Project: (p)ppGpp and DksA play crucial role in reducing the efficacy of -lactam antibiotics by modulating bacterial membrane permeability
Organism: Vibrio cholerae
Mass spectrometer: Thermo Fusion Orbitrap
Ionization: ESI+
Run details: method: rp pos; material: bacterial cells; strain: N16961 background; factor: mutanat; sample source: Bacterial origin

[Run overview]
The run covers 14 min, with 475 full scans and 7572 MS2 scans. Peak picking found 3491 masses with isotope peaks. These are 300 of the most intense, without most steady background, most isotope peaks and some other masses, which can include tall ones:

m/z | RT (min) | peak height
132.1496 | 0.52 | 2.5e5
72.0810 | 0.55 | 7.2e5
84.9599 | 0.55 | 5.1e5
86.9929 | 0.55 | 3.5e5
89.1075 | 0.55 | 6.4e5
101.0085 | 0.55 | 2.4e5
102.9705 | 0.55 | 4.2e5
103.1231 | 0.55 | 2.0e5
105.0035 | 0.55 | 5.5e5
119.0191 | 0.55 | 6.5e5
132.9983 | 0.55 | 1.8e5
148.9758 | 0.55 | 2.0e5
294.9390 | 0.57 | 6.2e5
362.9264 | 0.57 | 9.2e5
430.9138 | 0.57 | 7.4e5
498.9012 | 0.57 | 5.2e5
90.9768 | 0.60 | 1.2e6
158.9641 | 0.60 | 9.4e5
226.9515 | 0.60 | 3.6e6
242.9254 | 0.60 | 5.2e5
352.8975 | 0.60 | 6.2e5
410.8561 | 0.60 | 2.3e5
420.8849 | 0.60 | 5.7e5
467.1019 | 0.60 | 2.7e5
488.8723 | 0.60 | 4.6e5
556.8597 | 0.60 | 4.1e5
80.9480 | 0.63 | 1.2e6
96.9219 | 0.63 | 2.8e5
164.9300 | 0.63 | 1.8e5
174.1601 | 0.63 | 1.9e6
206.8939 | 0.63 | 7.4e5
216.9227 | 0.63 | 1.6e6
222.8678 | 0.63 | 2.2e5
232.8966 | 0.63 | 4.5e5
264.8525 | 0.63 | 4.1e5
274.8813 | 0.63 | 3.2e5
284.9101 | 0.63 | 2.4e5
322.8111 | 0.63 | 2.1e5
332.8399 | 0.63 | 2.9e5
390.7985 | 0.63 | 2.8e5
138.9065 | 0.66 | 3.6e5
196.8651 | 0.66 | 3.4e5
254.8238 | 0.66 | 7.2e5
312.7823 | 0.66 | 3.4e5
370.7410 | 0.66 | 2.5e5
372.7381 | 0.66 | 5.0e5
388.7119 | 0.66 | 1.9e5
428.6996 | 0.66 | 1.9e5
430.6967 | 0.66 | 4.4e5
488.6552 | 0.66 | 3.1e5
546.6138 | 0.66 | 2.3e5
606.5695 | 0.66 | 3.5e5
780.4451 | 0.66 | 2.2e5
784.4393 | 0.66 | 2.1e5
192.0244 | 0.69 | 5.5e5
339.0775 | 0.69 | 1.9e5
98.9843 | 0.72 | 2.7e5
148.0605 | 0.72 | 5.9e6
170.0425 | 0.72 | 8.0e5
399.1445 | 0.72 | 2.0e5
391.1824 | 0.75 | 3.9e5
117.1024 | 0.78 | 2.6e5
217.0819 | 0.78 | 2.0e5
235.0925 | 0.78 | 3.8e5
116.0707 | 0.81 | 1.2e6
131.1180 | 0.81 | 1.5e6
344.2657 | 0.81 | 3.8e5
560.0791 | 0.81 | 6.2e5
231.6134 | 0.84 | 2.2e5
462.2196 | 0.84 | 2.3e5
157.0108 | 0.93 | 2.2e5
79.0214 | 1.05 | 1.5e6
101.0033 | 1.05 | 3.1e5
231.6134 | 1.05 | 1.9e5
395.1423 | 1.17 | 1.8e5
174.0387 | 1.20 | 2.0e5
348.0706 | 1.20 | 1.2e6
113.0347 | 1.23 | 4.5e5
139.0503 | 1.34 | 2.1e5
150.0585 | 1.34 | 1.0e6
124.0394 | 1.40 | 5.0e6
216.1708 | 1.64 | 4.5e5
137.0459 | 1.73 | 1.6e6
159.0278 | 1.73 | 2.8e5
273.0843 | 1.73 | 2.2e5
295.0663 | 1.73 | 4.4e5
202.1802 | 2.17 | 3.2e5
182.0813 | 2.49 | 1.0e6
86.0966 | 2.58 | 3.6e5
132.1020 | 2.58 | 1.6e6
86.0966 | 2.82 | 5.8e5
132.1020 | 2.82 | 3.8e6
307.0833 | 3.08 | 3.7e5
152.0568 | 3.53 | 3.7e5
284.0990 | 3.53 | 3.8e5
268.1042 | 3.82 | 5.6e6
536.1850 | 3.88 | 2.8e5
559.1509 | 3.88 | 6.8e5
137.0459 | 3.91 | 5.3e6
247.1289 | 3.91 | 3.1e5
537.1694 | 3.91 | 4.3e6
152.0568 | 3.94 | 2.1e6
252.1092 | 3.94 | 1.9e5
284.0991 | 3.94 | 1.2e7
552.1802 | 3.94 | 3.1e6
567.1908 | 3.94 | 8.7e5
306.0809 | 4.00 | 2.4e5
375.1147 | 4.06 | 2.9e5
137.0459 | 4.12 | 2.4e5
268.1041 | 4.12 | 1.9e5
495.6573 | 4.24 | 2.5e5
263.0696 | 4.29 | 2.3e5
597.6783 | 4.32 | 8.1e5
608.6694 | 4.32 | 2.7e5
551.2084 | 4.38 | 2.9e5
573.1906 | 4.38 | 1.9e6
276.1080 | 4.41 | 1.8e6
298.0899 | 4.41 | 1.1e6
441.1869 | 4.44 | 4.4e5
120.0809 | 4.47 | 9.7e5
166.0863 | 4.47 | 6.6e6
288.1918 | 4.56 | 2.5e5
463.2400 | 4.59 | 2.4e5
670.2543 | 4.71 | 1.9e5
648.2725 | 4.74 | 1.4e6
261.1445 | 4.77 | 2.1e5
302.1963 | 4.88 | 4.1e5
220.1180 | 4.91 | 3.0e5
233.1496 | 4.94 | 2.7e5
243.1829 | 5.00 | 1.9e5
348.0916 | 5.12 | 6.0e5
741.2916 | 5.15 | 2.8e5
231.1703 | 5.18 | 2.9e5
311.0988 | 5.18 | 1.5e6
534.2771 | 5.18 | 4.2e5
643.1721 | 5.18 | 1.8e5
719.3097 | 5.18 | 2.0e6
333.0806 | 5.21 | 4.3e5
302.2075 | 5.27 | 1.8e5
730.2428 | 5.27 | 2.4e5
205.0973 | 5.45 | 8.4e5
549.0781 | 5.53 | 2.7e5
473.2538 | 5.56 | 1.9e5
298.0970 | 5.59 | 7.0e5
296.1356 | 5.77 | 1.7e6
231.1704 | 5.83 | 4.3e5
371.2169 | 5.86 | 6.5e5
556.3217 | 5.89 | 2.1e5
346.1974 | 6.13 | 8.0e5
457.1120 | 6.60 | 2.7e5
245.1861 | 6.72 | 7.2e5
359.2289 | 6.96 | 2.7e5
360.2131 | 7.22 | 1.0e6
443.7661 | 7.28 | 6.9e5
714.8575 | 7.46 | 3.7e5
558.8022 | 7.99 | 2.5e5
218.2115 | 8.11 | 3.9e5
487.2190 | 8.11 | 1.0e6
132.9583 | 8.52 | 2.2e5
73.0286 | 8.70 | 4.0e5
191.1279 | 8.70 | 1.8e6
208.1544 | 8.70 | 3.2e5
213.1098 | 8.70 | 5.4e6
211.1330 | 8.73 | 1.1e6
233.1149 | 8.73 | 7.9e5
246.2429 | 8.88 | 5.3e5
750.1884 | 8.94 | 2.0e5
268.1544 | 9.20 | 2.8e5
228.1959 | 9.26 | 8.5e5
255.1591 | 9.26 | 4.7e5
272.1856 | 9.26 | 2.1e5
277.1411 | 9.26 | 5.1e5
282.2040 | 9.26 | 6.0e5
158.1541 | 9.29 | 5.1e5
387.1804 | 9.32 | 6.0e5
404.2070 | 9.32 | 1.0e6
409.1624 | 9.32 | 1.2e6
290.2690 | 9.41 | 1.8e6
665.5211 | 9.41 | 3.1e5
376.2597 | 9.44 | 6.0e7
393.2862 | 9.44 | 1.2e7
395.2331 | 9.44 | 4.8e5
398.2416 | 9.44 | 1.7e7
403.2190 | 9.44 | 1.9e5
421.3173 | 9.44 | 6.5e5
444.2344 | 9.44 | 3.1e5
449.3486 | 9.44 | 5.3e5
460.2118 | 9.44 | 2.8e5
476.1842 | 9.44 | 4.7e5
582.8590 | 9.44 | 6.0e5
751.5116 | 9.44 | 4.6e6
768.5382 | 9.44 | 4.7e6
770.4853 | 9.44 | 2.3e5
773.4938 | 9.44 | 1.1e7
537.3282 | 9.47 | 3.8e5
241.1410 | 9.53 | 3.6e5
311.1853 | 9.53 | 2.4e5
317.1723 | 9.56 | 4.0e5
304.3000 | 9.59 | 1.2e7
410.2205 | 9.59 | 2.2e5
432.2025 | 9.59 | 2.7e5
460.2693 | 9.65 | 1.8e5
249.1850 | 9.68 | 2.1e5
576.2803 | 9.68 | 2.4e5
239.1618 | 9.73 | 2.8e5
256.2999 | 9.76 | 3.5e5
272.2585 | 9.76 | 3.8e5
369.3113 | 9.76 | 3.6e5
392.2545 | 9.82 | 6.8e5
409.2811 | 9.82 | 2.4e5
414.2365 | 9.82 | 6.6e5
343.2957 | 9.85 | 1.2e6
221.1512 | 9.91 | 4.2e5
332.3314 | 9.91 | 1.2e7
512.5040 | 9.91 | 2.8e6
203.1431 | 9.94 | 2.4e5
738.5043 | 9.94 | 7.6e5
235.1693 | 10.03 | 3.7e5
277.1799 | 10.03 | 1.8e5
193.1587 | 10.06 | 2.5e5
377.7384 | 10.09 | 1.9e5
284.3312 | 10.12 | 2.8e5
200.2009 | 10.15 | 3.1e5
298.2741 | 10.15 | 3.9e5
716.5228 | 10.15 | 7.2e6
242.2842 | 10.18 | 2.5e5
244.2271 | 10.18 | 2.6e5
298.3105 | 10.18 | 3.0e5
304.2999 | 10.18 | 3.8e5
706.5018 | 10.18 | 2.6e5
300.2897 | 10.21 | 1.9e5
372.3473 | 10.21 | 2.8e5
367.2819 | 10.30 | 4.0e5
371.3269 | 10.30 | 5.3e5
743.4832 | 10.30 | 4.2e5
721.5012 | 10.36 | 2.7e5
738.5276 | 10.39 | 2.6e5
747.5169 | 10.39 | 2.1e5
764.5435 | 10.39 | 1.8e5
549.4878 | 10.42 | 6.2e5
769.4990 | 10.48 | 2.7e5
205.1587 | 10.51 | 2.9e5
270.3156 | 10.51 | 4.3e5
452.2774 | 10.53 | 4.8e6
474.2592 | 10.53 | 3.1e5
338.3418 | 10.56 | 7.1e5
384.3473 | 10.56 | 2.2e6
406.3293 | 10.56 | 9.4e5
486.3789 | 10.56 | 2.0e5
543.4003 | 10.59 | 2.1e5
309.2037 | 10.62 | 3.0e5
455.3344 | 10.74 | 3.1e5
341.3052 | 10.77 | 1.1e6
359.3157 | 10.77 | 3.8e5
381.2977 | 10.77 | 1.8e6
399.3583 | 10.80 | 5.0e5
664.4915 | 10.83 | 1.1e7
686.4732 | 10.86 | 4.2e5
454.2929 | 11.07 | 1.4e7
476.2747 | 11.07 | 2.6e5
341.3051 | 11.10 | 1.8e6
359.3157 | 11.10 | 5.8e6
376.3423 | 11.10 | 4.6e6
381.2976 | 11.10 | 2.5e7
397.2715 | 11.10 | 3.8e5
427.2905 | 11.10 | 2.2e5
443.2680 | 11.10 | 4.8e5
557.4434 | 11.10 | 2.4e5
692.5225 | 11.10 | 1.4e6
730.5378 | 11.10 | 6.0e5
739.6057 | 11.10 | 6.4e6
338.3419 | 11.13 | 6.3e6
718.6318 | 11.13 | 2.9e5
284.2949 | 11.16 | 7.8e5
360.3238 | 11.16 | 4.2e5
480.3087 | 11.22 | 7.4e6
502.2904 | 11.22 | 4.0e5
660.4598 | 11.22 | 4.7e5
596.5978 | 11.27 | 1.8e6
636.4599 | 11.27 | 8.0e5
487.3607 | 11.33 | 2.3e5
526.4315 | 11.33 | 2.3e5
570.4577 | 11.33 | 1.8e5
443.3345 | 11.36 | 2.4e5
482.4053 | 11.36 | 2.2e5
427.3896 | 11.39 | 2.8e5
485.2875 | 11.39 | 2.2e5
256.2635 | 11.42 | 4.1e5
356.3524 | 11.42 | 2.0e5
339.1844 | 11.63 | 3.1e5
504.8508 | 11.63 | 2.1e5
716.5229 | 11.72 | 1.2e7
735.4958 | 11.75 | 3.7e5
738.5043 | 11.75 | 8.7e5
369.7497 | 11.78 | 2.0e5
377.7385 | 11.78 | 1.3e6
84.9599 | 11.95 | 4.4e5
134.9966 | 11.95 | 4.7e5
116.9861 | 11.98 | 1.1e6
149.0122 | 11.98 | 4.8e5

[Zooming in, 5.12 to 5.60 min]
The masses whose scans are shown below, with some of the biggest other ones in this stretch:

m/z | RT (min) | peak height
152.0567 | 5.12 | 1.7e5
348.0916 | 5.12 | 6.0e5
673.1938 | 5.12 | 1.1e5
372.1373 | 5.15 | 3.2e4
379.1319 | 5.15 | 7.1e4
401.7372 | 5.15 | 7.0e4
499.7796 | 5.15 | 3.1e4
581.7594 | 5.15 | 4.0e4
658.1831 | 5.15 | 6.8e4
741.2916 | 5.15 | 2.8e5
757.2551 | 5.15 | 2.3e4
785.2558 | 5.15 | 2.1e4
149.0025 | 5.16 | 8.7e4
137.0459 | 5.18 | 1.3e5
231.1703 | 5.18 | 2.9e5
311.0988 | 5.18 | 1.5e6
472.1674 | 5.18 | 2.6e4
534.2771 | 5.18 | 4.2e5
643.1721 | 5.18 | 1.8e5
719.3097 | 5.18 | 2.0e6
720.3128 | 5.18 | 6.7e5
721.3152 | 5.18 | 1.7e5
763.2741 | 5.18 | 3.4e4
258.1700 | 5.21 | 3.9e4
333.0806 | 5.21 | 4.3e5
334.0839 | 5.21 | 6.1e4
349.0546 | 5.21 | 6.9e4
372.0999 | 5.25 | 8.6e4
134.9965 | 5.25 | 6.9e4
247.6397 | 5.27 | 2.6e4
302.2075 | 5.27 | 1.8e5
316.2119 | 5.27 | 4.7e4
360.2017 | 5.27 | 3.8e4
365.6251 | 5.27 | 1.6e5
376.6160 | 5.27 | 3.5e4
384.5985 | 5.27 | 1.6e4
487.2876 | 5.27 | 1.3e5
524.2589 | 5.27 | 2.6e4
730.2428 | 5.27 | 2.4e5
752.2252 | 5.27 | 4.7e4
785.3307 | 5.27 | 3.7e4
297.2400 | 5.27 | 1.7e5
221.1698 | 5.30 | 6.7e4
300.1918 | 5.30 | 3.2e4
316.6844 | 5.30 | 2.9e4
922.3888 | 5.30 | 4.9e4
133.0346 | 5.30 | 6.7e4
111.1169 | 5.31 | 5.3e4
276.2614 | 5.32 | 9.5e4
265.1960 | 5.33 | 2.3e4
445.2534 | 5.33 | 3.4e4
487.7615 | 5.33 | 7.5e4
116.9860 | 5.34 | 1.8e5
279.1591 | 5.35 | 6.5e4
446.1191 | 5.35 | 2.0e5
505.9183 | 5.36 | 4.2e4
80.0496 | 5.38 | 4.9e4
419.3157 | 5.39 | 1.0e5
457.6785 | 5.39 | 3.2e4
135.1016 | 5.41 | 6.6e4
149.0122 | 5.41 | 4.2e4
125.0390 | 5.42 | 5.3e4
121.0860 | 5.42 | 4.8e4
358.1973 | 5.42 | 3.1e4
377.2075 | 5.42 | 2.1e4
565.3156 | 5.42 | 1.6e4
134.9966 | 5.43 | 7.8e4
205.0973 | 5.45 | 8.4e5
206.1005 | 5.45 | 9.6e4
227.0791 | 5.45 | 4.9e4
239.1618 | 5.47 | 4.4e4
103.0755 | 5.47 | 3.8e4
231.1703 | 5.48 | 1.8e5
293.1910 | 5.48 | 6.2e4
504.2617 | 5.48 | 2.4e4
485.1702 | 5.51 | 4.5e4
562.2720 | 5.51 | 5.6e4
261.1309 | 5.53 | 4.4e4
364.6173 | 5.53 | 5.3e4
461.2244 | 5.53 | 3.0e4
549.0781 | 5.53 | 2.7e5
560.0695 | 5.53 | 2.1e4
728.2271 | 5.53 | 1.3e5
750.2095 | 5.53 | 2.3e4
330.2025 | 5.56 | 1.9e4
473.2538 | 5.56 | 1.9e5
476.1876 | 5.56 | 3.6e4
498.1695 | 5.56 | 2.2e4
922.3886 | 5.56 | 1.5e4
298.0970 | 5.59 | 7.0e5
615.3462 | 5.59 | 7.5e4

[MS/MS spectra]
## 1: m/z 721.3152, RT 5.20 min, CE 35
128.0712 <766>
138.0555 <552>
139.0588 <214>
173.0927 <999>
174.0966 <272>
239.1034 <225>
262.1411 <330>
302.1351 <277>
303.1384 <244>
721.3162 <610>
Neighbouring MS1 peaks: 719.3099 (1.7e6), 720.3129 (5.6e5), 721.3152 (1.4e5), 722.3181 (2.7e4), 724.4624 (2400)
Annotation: Formula only (level 4): C38H43F3N6O3S, [M+H]+.
Peaks: 128.0712 C6H10NO2+ | 138.0555 C7H8NO2+ | 173.0927 C7H13N2O3+ | 239.1034 C9H17F2N2OS+ | 262.1411 C16H18F2N+ | 721.3162 C38H44F3N6O3S+ (precursor)

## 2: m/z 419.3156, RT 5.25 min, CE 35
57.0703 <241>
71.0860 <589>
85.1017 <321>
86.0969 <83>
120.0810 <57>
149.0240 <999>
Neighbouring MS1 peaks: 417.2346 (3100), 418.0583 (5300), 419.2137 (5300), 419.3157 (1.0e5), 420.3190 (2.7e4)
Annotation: Small ions: 120.0810 C8H10N+, 86.0969 C5H12N+, 85.1017 C6H13+, 71.0860 C5H11+, 57.0703 C4H9+.

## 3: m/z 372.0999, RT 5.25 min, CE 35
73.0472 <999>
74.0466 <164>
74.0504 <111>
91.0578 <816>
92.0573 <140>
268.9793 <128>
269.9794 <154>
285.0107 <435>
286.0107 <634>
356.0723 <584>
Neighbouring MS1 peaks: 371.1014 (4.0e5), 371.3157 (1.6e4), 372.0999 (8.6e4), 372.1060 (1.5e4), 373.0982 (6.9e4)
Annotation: Unassigned.

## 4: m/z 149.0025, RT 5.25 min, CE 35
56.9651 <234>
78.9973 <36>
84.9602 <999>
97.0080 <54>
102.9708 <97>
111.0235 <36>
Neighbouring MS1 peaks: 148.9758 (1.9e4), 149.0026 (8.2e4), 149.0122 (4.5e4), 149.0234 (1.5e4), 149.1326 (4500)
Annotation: Probably not a sample metabolite as such: calcium adduct ion, CaC5H5N2O+. Confidence 0.70. The spectrum may be mixed.

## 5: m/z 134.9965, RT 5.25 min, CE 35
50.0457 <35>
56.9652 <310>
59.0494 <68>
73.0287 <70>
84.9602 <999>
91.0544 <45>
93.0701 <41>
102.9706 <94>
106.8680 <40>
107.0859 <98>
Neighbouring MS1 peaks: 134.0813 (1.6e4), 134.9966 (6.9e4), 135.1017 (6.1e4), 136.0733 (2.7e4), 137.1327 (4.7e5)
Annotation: Reads as inorganic or metal-containing ion. Confidence 0.80. The spectrum may be mixed.

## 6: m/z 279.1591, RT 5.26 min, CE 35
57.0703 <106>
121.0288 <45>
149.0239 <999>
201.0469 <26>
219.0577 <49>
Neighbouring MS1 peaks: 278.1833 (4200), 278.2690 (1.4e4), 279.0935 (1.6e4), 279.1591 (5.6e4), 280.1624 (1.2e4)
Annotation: [M+H]+ of C16H22O4; probably Dibutyl phthalate, CCCCOC(=O)c1ccccc1C(=O)OCCCC or a near isomer. Confidence 0.82. Likely class: Benzene and substituted derivatives.
Peaks: 57.0703 C4H9+ | 121.0288 C7H5O2+ (loss of C9H18O2) | 149.0239 C8H5O3+ (loss of C8H18O)

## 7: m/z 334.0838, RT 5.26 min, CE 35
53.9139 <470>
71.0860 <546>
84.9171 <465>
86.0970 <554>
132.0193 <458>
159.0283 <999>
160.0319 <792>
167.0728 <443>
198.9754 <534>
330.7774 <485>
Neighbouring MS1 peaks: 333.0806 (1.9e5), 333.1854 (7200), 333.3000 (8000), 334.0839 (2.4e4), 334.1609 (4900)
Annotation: Composition C12H14N4NaO6+; not identified further. What was isolated is the M+1 isotope of that ion.

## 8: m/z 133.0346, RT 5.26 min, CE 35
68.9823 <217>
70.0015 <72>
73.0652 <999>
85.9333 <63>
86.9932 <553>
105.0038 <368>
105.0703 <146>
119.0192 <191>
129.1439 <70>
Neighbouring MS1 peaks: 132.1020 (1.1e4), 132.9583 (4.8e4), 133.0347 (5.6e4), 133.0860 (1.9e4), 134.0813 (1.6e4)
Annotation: Probably not a sample metabolite as such: magnesium adduct ion, MgC3H9O4+. Confidence 0.97. The spectrum may be mixed.

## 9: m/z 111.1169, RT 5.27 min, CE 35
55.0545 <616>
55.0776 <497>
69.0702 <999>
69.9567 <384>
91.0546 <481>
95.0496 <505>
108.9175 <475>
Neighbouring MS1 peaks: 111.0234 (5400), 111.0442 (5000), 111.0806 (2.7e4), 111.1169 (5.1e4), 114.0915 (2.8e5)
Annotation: Composition C8H15+; not identified further. This scan alone may not settle the call.

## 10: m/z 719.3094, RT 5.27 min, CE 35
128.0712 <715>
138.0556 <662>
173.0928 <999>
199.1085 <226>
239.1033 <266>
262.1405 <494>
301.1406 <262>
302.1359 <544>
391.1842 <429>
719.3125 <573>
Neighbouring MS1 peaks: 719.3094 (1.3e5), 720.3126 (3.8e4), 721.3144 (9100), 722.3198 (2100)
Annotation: C29H47N6O15+; most likely C29H46N6O15 as [M+H]+. No structure assigned. Confidence 0.83. Likely class: Carboxylic acids and derivatives.
Peaks: 128.0712 C6H10NO2+ | 138.0556 C7H8NO2+ | 173.0928 C7H13N2O3+ | 199.1085 C9H15N2O3+ | 239.1033 C11H15N2O4+ | 262.1405 C10H20N3O5+ | 301.1406 C13H21N2O6+ | 302.1359 C12H20N3O6+ | 719.3125 C29H47N6O15+ (precursor)
Chance of each structure: CC(=O)NC1C(O)OC(CO)C(O)C1OC(C)C(=O)NC(C)C(=O)NC(CCC(=O)NC(CCCC(N)C(=O)O)C(=O)NC(C)C(=O)O)C(=O)O as [M+H-H2O]+, p=0.06 | CC(=O)NC1C2OCC(O2)C(O)C1OC(C)C(=O)NC(C)C(=O)NC(CCC(=O)NC(CCCC(N)C(=O)O)C(=O)NC(C)C(=O)O)C(=O)O as [M+H]+ (in silico), p=0.06 | CC(=O)NC1C2OCC(O2)C(O)C1OC(C)C(=O)NC(C)C(=O)NC(CCC(=O)O)C(=O)NC(CCCC(N)C(=O)O)C(=O)NC(C)C(=O)O as [M+H]+, p=0.03 | something else, p=0.85

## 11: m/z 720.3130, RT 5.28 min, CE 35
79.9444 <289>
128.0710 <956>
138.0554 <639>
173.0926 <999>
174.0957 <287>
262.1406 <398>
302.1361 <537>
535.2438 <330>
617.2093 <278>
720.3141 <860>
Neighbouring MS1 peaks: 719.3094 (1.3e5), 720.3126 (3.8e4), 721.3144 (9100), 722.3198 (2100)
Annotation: C29H47N6O15+; most likely C29H46N6O15 as [M+H]+. No structure assigned. Confidence 0.77. Likely class: Carboxylic acids and derivatives. What was isolated is the M+1 isotope of that ion.

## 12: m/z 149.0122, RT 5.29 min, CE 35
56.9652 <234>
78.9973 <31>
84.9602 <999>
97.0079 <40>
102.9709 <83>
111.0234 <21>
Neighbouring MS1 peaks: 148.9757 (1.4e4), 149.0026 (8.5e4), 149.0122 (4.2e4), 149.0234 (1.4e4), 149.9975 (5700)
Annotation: Probably not a sample metabolite as such: calcium adduct ion, CaC3H9O4+. Confidence 0.96. The spectrum may be mixed.

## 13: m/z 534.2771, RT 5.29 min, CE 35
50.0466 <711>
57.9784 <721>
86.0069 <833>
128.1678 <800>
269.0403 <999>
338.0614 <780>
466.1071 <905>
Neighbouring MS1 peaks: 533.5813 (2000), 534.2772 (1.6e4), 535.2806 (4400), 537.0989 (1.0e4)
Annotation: Composition C22H40N5O10+; not identified further. This scan alone may not settle the call. Some main peaks are unassigned, so the spectrum may be mixed.

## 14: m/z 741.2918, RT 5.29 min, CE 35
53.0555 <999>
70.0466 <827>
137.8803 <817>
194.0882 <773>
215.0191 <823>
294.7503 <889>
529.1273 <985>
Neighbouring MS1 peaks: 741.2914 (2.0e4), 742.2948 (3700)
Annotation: Appears at about the same time as scan 10, and the two masses fit one molecule, C29H46N6O15, as [M+H]+ there and [M+Na]+ here. The ion is then C29H46N6NaO15+.

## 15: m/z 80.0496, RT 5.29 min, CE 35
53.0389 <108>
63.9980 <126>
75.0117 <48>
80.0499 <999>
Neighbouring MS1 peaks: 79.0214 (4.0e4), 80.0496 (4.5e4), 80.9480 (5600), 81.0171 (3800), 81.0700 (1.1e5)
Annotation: Ion formula probably C5H6N+.

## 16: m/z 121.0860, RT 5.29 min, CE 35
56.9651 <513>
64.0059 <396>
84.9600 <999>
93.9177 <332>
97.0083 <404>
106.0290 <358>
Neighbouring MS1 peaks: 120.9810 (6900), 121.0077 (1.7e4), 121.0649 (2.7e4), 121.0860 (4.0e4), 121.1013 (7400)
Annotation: Ion formula probably C5H13O3+. This scan alone may not settle the call. Some main peaks are unassigned, so the spectrum may be mixed. The spectrum may be mixed.

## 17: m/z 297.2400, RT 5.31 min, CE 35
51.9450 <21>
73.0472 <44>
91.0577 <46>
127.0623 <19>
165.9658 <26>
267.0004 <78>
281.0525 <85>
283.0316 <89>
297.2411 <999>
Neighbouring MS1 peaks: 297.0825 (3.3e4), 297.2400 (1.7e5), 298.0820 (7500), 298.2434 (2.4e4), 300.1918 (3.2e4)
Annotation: Composition C16H34NaO3+; not identified further. Another ion of the same compound would help confirm this.

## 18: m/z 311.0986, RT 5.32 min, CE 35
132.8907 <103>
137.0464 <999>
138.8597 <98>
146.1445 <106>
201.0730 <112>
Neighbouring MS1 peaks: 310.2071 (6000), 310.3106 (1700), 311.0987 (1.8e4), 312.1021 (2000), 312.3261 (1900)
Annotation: C12H15N4O6+; most likely C12H14N4O6 as [M+H]+. No structure assigned. Confidence 0.93. Likely class: Purine nucleosides. This scan alone may not settle the call.
Peaks: 137.0464 C5H5N4O+ (loss of C7H10O5)
Chance of each structure for C12H14N4O6 [M+H]+: CC(=O)OCC1OC(n2cnc3c(=O)[nH]cnc32)C(O)C1O, p=0.25 | something else, p=0.75

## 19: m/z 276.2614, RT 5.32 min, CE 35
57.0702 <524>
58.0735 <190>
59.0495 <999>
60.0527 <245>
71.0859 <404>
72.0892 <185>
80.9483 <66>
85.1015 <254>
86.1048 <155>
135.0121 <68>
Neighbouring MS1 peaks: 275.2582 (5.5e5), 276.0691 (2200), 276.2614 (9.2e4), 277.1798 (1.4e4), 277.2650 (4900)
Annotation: C16H35O3+; most likely C16H34O3 as [M+H]+. No structure assigned. What was isolated is the M+1 isotope of that ion. Confidence 0.92.

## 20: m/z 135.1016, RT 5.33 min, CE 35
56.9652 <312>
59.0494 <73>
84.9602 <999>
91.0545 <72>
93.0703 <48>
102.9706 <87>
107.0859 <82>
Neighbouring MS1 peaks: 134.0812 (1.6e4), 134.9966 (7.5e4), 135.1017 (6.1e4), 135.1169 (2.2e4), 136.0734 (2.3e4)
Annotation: Ion formula probably C6H15O3+. Some main peaks are unassigned, so the spectrum may be mixed. The spectrum may be mixed.

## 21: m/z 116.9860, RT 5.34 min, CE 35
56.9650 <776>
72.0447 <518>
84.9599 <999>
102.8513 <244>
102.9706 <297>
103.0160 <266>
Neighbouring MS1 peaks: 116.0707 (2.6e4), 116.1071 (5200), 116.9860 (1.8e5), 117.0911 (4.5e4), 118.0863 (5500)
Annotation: Reads as inorganic or metal-containing ion. Confidence 0.80.

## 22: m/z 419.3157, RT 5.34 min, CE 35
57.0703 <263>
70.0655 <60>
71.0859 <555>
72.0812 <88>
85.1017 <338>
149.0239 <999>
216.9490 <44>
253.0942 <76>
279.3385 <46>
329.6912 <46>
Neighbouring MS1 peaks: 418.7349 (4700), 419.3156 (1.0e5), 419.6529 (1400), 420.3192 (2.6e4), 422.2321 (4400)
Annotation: Tentative formulas, best first: C26H43O4+, score 0.86. Top candidate: [M+H]+ of C26H42O4. Under C26H43O4+: assigned product ions: 149.0239 C8H5O3+, 85.1017 C6H13+, 71.0859 C5H11+, 57.0703 C4H9+. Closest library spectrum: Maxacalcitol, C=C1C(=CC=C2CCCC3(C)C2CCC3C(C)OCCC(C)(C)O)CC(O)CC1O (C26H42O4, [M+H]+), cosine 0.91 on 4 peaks; too weak to name it.

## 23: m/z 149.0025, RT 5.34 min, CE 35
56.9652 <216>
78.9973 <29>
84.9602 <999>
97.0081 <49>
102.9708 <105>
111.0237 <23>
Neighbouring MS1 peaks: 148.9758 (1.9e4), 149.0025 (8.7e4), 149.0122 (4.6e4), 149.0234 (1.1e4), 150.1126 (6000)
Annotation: Probably not a sample metabolite as such: calcium adduct ion, CaC5H5N2O+. Confidence 0.70. The spectrum may be mixed.

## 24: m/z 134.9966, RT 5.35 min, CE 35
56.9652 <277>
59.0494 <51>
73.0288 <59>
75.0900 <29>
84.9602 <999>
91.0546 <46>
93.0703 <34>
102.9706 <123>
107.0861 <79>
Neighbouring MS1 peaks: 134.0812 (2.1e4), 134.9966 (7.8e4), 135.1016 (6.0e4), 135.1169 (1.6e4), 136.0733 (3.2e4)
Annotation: Reads as inorganic or metal-containing ion. Confidence 0.80. The spectrum may be mixed.

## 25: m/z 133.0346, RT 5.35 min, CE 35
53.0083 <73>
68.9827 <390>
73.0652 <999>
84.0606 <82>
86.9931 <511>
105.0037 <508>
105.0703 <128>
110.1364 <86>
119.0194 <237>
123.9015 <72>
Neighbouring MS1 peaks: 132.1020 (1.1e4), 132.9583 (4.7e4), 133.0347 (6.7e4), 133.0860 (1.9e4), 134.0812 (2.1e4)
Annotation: Probably not a sample metabolite as such: magnesium adduct ion, MgC3H9O4+. Confidence 0.97. The spectrum may be mixed.

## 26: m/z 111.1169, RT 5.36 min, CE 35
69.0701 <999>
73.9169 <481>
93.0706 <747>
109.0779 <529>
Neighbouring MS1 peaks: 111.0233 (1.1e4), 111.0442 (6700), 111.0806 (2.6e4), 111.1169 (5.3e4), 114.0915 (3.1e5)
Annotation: Composition C8H15+; not identified further.

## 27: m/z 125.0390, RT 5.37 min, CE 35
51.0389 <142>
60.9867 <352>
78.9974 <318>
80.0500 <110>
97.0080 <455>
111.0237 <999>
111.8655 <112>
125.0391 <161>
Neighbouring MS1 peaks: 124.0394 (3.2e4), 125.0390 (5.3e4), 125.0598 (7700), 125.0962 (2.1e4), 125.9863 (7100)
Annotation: Probably not a sample metabolite as such: aluminium adduct ion, AlC2H10O4+. Confidence 0.86.

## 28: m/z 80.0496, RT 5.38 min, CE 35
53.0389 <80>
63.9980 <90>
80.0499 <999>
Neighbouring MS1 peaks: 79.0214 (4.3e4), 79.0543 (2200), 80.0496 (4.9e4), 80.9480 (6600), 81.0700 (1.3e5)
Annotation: Ion formula probably C5H6N+.

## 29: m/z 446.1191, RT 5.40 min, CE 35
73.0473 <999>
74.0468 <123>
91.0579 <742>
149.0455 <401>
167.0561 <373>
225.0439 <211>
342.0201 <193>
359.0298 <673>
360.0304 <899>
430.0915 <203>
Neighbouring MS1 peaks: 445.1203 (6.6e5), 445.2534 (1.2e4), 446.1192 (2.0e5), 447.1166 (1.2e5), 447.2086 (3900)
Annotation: Reads as siloxane background ion. Confidence 0.95.

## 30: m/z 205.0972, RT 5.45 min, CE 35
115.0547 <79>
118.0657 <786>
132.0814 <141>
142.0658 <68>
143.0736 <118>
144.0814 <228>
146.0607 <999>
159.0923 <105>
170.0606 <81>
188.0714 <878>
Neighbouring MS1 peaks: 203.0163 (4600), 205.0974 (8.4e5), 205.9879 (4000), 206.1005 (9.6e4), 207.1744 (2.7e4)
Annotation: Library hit: Tryptophan; C11H12N2O2; [M+H]+; NC(Cc1c[nH]c2ccccc12)C(=O)O. Compound class: Organoheterocyclic compounds > Indoles and derivatives.
Peaks: 115.0547 C9H7+ (loss of C2H6N2O2) | 118.0657 C8H8N+ (piece *c1c[nH]c2ccccc12) | 132.0814 C9H10N+ (piece *Cc1c[nH]c2ccccc12) | 142.0658 C10H8N+ (loss of CH5NO2) | 143.0736 C10H9N+• | 144.0814 C10H10N+ (loss of CH3NO2) | 146.0607 C9H8NO+ (loss of C2H5NO) | 159.0923 C10H11N2+ tryptophan immonium | 170.0606 C11H8NO+ (loss of H2O + NH3) | 188.0714 C11H10NO2+ (loss of NH3)

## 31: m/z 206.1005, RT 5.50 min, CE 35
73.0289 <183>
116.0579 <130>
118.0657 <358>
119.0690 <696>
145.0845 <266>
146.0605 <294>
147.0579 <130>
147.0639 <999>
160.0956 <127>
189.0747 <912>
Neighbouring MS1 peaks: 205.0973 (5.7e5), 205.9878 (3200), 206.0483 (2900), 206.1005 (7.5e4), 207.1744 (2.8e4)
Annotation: Composition C11H13N2O2+; not identified further. What was isolated is the M+1 isotope of that ion.

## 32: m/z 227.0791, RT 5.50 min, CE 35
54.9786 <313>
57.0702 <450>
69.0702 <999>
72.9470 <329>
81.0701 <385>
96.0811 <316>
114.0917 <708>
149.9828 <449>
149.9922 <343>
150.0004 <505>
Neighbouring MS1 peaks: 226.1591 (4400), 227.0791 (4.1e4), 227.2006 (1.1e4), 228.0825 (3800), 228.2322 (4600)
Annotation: Appears at about the same time as scan 30, and together they fit one molecule, C11H12N2O2, as [M+H]+ there and [M+Na]+ here. So this ion is probably C11H12N2NaO2+.

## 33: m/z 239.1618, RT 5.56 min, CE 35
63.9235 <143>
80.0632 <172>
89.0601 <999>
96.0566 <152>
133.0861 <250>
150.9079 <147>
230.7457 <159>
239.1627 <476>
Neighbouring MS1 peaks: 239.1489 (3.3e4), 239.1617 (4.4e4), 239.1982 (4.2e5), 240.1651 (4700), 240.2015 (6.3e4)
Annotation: Small ions: 133.0861 C6H13O3+, 89.0601 C4H9O2+. Possible markers: 133.0861 (polyethylene glycol unit), 89.0601 (polyethylene glycol unit). Tentative formulas, best first: C12H24NaO3+, score 0.08. The spectrum may be mixed.

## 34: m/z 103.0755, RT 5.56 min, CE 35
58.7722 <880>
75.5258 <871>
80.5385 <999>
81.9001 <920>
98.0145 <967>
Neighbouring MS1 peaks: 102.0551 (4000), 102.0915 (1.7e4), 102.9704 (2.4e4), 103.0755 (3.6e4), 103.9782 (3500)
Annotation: Ion formula probably C5H11O2+. This scan alone may not settle the call. Some main peaks are unassigned, so the spectrum may be mixed.

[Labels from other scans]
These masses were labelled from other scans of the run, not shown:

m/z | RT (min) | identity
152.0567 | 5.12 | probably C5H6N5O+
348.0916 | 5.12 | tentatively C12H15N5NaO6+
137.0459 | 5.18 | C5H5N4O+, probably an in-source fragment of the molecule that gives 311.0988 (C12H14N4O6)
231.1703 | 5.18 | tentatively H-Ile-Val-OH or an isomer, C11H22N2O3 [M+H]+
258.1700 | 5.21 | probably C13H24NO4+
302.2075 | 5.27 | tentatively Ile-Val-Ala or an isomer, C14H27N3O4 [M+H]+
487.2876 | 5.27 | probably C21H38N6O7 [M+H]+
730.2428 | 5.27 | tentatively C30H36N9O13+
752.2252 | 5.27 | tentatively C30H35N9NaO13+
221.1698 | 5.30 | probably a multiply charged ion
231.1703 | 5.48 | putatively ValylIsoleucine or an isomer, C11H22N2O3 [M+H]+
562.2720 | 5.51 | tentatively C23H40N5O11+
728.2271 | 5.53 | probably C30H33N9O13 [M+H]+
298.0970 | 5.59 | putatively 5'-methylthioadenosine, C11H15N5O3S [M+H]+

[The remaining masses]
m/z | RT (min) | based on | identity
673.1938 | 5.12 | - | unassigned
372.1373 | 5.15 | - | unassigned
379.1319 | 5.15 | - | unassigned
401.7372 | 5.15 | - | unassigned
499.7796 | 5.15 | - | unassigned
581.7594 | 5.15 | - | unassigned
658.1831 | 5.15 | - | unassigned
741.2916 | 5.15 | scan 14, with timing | probably [M+Na]+ of the molecule that gives 719.3097 (C29H46N6O15)
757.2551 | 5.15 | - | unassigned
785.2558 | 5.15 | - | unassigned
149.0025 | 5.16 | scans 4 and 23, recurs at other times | probably a calcium adduct ion (perhaps background, or a peak's tail)
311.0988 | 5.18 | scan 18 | probably C12H14N4O6 [M+H]+
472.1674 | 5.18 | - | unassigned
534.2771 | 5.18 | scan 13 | probably C22H40N5O10+ (the spectrum may be mixed)
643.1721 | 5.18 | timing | probably [2M+Na]+ of the molecule that gives 311.0988 (C12H14N4O6)
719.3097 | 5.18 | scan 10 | probably C29H46N6O15 [M+H]+
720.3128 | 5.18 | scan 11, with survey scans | probably an isotope peak of 719.3097
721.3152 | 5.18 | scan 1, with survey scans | probably an isotope peak of 719.3097, and not the ion that its scan alone suggests
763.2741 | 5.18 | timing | probably [M+2Na-H]+ of the molecule that gives 719.3097 (C29H46N6O15)
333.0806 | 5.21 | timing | probably [M+Na]+ of the molecule that gives 311.0988 (C12H14N4O6)
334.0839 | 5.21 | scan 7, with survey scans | probably an isotope peak of 333.0806
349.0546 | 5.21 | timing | probably [M+K]+ of the molecule that gives 311.0988 (C12H14N4O6)
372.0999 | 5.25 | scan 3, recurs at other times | unassigned (perhaps background, or a peak's tail)
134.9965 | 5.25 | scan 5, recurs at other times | probably an inorganic or metal-containing ion (perhaps background, or a peak's tail)
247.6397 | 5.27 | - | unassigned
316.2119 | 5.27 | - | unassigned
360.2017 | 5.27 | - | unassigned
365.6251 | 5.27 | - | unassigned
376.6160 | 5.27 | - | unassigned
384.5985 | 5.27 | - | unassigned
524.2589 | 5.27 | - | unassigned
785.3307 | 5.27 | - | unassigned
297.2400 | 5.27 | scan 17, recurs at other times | probably C16H34NaO3+ (perhaps background, or a peak's tail)
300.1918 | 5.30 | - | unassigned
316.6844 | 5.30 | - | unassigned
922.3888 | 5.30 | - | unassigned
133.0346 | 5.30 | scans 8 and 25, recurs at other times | probably a magnesium adduct ion (perhaps background, or a peak's tail)
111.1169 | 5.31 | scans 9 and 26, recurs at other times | probably C8H15+ (perhaps background, or a peak's tail)
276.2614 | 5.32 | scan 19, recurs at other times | perhaps an isotope peak of C16H35O3+ (perhaps background, or a peak's tail)
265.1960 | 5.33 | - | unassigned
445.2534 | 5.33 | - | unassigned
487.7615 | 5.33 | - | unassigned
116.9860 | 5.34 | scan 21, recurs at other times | probably an inorganic or metal-containing ion (perhaps background, or a peak's tail)
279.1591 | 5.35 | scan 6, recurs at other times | likely Dibutyl phthalate or an isomer, C16H22O4 [M+H]+, usually a lab contaminant (perhaps background, or a peak's tail)
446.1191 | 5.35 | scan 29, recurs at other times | probably a siloxane background ion (perhaps background, or a peak's tail)
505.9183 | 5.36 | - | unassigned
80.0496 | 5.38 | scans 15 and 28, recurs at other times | tentatively C5H6N+ (perhaps background, or a peak's tail)
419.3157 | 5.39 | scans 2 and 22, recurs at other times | unassigned (perhaps background, or a peak's tail)
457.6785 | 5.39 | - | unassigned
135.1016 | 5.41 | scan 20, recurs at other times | tentatively C6H15O3+ (the spectrum may be mixed) (perhaps background, or a peak's tail)
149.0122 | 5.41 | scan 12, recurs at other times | probably a calcium adduct ion (perhaps background, or a peak's tail)
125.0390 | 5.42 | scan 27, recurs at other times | probably an aluminium adduct ion (perhaps background, or a peak's tail)
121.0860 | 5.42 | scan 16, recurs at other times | tentatively C5H13O3+ (the spectrum may be mixed) (perhaps background, or a peak's tail)
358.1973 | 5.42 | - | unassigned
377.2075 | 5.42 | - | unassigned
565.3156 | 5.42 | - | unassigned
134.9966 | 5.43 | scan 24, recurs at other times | probably an inorganic or metal-containing ion (perhaps background, or a peak's tail)
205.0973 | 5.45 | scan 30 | putatively Tryptophan, C11H12N2O2 [M+H]+
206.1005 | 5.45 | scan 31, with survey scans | probably an isotope peak of 205.0973
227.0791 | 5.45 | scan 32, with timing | probably [M+Na]+ of the molecule that gives 205.0973 (putatively Tryptophan)
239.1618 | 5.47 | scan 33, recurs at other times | unassigned (perhaps background, or a peak's tail)
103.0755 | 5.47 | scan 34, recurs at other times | tentatively C5H11O2+ (the spectrum may be mixed) (perhaps background, or a peak's tail)
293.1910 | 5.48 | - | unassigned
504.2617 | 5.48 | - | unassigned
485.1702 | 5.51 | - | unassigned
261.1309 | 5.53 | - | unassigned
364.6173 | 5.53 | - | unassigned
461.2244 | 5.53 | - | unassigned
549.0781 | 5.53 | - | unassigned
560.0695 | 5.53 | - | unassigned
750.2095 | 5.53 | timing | probably [M+Na]+ of the molecule that gives 728.2271 (C30H33N9O13)
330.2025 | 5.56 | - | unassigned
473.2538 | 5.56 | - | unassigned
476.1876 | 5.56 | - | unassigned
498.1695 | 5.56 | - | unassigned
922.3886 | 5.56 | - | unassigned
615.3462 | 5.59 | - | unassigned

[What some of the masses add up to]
- At 5.18 min, 3 masses probably come from one molecule, C29H46N6O15: 719.3097 [M+H]+, 741.2916 [M+Na]+ and 763.2741 [M+2Na-H]+.
- At 5.18 min, 5 masses probably come from one molecule, C12H14N4O6: 311.0988 [M+H]+, 333.0806 [M+Na]+, 349.0546 [M+K]+, 643.1721 [2M+Na]+ and 137.0459 fragment.
- At 5.45 min, 2 masses probably come from one molecule, putatively Tryptophan (C11H12N2O2): 205.0973 [M+H]+ and 227.0791 [M+Na]+.
- At 5.53 min, 2 masses probably come from one molecule, C30H33N9O13: 728.2271 [M+H]+ and 750.2095 [M+Na]+.